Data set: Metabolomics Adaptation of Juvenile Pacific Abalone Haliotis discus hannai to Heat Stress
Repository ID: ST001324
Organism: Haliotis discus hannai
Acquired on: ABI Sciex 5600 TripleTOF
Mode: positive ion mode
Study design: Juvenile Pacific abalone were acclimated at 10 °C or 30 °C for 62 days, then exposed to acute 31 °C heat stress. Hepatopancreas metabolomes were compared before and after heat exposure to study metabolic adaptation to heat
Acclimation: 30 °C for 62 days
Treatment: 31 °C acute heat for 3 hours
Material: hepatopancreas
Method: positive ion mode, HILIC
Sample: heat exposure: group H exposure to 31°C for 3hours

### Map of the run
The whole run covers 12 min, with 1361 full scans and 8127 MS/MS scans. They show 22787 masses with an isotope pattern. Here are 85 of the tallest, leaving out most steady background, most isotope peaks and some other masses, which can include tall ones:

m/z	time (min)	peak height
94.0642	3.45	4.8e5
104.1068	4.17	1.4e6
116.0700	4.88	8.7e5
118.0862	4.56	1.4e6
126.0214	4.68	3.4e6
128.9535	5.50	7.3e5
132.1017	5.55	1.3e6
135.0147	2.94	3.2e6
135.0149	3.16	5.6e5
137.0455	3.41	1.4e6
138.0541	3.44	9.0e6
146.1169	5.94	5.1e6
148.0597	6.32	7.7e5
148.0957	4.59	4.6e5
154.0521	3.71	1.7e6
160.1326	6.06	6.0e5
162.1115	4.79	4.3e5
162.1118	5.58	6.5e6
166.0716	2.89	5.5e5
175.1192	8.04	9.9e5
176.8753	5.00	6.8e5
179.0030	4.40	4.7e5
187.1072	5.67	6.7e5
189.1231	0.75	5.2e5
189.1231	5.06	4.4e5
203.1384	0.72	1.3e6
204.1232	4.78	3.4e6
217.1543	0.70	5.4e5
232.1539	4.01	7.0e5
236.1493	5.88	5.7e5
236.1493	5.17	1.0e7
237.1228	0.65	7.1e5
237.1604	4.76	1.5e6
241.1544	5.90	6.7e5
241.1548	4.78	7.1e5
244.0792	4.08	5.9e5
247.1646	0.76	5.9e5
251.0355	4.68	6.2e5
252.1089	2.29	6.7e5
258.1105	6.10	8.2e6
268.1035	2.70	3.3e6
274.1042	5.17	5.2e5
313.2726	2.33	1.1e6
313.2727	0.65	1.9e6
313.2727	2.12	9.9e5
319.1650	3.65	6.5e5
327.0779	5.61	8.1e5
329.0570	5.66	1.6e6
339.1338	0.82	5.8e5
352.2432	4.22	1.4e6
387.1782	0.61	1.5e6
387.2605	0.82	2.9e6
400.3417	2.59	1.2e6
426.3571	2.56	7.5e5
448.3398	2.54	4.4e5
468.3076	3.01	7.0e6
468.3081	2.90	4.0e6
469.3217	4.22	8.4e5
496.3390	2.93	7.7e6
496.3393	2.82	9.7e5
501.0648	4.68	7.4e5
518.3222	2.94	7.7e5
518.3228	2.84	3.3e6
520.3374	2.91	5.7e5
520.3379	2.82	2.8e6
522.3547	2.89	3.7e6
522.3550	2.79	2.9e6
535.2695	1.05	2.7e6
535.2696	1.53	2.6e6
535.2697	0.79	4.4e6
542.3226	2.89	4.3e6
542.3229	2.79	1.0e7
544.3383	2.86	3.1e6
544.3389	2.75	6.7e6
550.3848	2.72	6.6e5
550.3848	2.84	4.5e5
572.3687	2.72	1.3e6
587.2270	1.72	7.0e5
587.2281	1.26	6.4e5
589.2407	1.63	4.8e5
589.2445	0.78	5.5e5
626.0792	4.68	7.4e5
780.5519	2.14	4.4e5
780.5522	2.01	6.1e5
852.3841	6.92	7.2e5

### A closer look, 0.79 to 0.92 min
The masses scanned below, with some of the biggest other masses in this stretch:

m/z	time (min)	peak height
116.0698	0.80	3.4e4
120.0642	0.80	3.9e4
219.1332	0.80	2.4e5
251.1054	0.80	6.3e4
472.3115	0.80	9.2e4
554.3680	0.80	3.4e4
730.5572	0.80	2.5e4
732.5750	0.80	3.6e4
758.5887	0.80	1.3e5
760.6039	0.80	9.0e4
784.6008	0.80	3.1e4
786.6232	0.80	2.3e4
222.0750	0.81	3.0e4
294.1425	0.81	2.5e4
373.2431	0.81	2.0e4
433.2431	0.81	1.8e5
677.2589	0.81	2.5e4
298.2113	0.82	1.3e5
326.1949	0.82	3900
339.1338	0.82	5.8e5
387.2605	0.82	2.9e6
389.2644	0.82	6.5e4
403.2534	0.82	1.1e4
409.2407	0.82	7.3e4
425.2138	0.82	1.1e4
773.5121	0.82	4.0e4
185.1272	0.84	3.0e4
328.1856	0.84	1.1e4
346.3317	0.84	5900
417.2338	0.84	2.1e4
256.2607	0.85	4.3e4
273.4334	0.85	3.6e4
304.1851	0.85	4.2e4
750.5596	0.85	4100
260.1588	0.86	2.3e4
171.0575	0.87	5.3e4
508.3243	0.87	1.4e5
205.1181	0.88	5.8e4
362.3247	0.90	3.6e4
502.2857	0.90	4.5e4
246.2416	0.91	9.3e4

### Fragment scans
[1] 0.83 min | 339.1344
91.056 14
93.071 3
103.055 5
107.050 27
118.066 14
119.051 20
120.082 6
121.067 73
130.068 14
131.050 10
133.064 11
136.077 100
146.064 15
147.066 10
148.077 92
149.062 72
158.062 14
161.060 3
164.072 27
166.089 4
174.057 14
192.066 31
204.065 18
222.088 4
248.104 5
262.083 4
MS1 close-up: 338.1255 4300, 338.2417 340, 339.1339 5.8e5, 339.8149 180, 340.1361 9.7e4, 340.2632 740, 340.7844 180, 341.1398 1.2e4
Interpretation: [M+H]+ of C19H18N2O4; a weak lead is O=C1NC(CO)C(c2ccc(O)cc2)OC1c1c[nH]c2ccccc12 or something close to it.
Peak assignments:
  91.056 = C7H7+
  103.055 = C8H7+
  107.050 = C7H7O+
  118.066 = C8H8N+
  119.051 = C8H7O+
  120.082 = C8H10N+
  121.067 = C8H9O+
  130.068 = C9H8N+
  131.050 = C9H7O+
  136.077 = C8H10NO+
  147.066 = C6H11O4+
  148.077 = C9H10NO+
  149.062 = C9H9O2+
  158.062 = C10H8NO+
  164.072 = C9H10NO2+
  174.057 = C10H8NO2+
  192.066 = C10H10NO3+
  204.065 = C11H10NO3+
Structure candidates for C19H18N2O4 [M+H]+, most likely first:
  O=C1NC(CO)C(c2ccc(O)cc2)OC1c1c[nH]c2ccccc12 (0.35)
  none of these (0.65)

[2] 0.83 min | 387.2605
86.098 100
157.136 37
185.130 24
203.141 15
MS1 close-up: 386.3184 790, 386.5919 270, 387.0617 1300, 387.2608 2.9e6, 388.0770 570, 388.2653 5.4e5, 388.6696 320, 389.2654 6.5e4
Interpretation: Ion C18H35N4O5+, likely [M+H]+ of C18H34N4O5; structure open. Likely class: Polypeptides.
Peak assignments:
  86.098 = C5H12N+
  157.136 = C8H17N2O+
  185.130 = C9H17N2O2+
  203.141 = C9H19N2O3+
Structure candidates for C18H34N4O5 [M+H]+, most likely first:
  CCC(C)C(N)C(=O)NC(C)C(=O)NC(C)C(=O)NC(C(=O)O)C(C)CC (0.05)
  CC(C)CC(N)C(=O)NC(C)C(=O)NC(C)C(=O)NC(CC(C)C)C(=O)O (in silico) (0.04)
  CC(C)CC(NC(=O)C(C)NC(=O)C(CC(C)C)NC(=O)C(C)N)C(=O)O (0.04)
  none of these (0.87)

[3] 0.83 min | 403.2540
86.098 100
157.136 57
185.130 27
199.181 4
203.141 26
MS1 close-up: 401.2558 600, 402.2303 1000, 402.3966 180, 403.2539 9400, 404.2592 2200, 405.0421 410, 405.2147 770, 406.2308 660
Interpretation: Ion C18H35N4O6+, likely [M+H]+ of C18H34N4O6; structure open. Likely class: Polypeptides.
Peak assignments:
  86.098 = C5H12N+
  157.136 = C8H17N2O+
  185.130 = C9H17N2O2+
  199.181 = C11H23N2O+
  203.141 = C9H19N2O3+

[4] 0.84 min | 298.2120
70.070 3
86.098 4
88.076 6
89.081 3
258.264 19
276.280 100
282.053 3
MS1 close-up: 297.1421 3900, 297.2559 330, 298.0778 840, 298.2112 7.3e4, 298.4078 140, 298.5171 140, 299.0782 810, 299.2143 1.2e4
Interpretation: Best ion formula, uncertain: C15H33KNO2+. Another ion of the same compound would help confirm this. Some main peaks are unassigned, so the spectrum may be mixed.

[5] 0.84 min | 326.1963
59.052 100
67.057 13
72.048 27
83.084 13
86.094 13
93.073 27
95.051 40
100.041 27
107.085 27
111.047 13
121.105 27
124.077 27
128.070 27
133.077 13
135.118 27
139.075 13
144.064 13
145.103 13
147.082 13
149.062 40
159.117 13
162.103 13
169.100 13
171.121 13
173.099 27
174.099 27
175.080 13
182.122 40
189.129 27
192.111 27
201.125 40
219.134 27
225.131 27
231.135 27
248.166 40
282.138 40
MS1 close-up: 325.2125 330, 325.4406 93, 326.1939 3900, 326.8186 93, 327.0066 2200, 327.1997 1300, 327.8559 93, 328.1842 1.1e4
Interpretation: Small ions: 145.103 C11H13+, 100.041 C4H6NO2+. No formula scored well. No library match.

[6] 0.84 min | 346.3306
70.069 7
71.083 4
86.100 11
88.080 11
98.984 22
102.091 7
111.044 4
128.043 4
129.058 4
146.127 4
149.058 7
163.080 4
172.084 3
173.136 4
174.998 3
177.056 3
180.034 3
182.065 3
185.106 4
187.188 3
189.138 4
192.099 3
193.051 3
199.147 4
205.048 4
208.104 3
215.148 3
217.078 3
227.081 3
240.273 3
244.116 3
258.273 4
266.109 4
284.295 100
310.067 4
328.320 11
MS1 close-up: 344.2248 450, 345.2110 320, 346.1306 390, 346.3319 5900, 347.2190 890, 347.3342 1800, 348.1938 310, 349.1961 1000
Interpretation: Best ion formula, uncertain: C20H44NO3+.
Peak assignments:
  102.091 = C5H12NO+
  284.295 = C18H38NO+

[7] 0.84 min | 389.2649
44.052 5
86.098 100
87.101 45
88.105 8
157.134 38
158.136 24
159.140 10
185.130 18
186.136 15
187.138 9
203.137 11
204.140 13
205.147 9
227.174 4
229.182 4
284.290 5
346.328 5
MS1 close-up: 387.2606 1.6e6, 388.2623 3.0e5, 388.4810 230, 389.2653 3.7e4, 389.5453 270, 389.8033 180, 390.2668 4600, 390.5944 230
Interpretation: Ion C18H35N4O5+, likely [M+H]+ of C18H34N4O5; structure open. The selected precursor is its M+2 isotope peak.

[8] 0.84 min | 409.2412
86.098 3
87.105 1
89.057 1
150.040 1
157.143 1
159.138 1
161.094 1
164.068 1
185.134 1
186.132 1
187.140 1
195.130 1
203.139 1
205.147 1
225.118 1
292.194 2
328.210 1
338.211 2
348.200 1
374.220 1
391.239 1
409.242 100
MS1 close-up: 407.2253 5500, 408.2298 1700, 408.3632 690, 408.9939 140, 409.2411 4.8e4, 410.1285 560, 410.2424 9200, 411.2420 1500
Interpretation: Comes out with scan 2, and together they fit one molecule, C18H34N4O5, as [M+H]+ there and [M+Na]+ here. The ion is then C18H34N4NaO5+.
Peak assignments:
  86.098 = C5H12N+
  185.134 = C14H17+
  203.139 = C9H19N2O3+
  292.194 = C17H26NO3+
  328.210 = C15H31NNaO5+
  338.211 = C17H28N3O4+
  409.242 = precursor

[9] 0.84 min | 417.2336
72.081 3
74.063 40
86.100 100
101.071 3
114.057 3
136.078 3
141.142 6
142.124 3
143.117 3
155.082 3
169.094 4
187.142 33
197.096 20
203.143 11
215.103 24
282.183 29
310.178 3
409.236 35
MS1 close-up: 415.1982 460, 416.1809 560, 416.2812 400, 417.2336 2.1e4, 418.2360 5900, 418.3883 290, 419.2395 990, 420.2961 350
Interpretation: Best ion formula, uncertain: C18H33N4O7+. This spectrum alone may not be enough to confirm it. Some main peaks are unassigned, so the spectrum may be mixed.

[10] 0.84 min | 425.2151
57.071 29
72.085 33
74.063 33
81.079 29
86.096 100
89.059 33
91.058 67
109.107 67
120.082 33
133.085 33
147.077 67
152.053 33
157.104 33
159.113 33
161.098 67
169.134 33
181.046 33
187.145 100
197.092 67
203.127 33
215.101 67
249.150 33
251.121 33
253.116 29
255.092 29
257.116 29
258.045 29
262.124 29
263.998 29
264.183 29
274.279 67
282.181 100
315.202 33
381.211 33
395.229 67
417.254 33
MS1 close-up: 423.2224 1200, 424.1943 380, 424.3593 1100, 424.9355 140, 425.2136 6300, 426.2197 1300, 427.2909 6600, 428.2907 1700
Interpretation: Appears at about the same time as scan 2, and the two masses fit one molecule, C18H34N4O5, as [M+H]+ there and [M+K]+ here. The ion is then C18H34KN4O5+.

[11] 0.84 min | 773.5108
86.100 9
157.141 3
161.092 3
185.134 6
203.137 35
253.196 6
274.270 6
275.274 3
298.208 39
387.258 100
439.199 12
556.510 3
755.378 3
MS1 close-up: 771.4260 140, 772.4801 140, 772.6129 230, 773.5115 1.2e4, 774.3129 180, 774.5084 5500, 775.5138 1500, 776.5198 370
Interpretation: Appears at about the same time as scan 2, and together they fit one molecule, C18H34N4O5, as [M+H]+ there and [2M+H]+ here. That would make the ion C36H69N8O10+.
Peak assignments:
  185.134 = C14H17+
  253.196 = C19H25+
  298.208 = C10H28N5O5+
  439.199 = C22H31O9+

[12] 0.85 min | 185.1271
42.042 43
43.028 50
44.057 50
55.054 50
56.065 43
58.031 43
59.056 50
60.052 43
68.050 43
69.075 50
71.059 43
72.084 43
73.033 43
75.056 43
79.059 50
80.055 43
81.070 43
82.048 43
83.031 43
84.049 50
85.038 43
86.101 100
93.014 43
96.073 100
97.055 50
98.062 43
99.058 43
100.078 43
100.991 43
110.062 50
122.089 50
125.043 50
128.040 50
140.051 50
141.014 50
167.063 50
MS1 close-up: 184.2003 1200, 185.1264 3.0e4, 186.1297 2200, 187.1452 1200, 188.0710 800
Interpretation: Best ion formula, uncertain: C9H17N2O2+. Another ion of the same compound would help confirm this. Some main peaks are unassigned, so the spectrum may be mixed.

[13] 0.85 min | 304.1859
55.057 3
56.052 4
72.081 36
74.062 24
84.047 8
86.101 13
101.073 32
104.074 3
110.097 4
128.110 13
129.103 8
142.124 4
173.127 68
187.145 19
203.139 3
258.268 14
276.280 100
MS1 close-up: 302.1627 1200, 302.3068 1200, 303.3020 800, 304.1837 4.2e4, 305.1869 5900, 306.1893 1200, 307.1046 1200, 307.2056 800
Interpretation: Best ion formula, uncertain: C13H26N3O5+. Some main peaks are unassigned, so the spectrum may be mixed.

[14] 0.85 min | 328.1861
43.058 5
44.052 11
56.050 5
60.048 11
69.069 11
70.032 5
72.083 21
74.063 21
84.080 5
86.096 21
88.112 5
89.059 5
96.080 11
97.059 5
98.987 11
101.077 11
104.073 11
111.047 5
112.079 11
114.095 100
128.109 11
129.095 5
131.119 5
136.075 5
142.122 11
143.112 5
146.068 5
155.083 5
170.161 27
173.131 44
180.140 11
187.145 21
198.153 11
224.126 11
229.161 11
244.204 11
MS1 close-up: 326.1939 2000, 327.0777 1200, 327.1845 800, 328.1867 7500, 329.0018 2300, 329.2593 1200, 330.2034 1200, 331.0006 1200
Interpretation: Small ions: 104.073 C4H10NO2+, 88.112 C5H14N+, 86.096 C5H12N+, 84.080 C5H10N+, 72.083 C4H10N+, 69.069 C5H9+, 56.050 C3H6N+. Commonly read as 86.096 (leucine or isoleucine immonium), though other structures fit. No formula scored well. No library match.

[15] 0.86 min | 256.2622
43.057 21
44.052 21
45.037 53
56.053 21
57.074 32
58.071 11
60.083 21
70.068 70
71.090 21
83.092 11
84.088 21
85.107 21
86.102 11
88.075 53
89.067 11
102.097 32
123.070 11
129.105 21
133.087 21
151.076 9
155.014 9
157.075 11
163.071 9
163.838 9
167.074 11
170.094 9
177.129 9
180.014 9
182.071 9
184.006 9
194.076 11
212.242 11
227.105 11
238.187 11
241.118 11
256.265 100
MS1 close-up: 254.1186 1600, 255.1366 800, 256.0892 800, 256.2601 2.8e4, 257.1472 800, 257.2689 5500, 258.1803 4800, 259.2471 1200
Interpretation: Best ion formula, uncertain: C16H34NO+. Some main peaks are unassigned, so the spectrum may be mixed.

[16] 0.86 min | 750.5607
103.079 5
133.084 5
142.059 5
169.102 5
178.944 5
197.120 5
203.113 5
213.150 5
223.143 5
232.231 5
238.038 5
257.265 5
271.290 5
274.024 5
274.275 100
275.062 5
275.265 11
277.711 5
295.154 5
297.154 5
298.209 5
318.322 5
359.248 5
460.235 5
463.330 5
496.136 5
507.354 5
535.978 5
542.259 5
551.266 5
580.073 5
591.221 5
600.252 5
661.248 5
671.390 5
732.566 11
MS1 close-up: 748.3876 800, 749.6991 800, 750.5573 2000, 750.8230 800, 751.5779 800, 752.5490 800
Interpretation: Formula candidates: C40H81NO9P+ 0.22. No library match.

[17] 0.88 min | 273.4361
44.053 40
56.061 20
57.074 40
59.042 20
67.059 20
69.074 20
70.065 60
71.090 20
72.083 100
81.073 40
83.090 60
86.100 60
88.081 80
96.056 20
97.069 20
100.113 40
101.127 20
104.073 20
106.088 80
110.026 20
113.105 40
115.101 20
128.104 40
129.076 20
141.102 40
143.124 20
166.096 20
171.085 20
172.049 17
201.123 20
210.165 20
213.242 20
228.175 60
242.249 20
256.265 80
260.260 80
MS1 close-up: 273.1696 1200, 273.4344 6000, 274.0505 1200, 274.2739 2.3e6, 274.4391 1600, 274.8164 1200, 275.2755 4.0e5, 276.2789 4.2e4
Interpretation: Small ions: 72.083 C4H10N+, 70.065 C4H8N+. Commonly read as 70.065 (proline immonium), though other structures fit. No formula scored well. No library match.

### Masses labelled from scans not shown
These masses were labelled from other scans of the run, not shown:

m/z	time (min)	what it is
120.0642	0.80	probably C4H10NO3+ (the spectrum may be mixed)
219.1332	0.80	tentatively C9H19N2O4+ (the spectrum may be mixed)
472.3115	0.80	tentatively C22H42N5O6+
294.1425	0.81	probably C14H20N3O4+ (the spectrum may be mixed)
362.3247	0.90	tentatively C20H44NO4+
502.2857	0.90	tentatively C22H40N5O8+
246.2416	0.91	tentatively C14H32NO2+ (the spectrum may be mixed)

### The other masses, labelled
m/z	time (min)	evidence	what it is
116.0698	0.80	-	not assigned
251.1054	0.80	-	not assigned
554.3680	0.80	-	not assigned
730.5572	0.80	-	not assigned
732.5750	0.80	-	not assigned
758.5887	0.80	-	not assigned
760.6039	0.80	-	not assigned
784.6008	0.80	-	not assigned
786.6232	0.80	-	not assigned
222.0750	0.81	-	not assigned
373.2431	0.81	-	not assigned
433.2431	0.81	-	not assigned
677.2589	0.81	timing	probably [2M+H]+ of the molecule that gives 339.1338 (tentatively O=C1NC(CO)C(c2ccc(O)cc2)OC1c1c[nH]c2ccccc12 or an isomer)
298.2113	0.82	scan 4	tentatively C15H33KNO2+ (the spectrum may be mixed)
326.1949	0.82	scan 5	not assigned
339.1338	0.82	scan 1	tentatively O=C1NC(CO)C(c2ccc(O)cc2)OC1c1c[nH]c2ccccc12 or an isomer, C19H18N2O4 [M+H]+
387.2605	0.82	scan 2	probably C18H34N4O5 [M+H]+
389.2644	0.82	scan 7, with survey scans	probably an isotope peak of 387.2605
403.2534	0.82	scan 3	probably C18H34N4O6 [M+H]+
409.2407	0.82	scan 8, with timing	probably [M+Na]+ of the molecule that gives 387.2605 (C18H34N4O5)
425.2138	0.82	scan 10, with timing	probably [M+K]+ of the molecule that gives 387.2605 (C18H34N4O5)
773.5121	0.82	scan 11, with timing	probably [2M+H]+ of the molecule that gives 387.2605 (C18H34N4O5)
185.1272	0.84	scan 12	tentatively C9H17N2O2+ (the spectrum may be mixed)
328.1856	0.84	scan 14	not assigned
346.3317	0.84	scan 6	tentatively C20H44NO3+
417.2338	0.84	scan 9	tentatively C18H33N4O7+ (the spectrum may be mixed)
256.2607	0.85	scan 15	tentatively C16H34NO+ (the spectrum may be mixed)
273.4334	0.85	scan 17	not assigned
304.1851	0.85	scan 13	tentatively C13H26N3O5+ (the spectrum may be mixed)
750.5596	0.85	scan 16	not assigned
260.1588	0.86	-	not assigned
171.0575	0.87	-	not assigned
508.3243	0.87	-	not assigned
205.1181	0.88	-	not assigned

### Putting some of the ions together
- At 0.82 min, 2 masses probably come from one molecule, tentatively O=C1NC(CO)C(c2ccc(O)cc2)OC1c1c[nH]c2ccccc12 or an isomer (C19H18N2O4): 339.1338 [M+H]+ and 677.2589 [2M+H]+.
- At 0.82 min, 4 masses probably come from one molecule, C18H34N4O5: 387.2605 [M+H]+, 409.2407 [M+Na]+, 425.2138 [M+K]+ and 773.5121 [2M+H]+.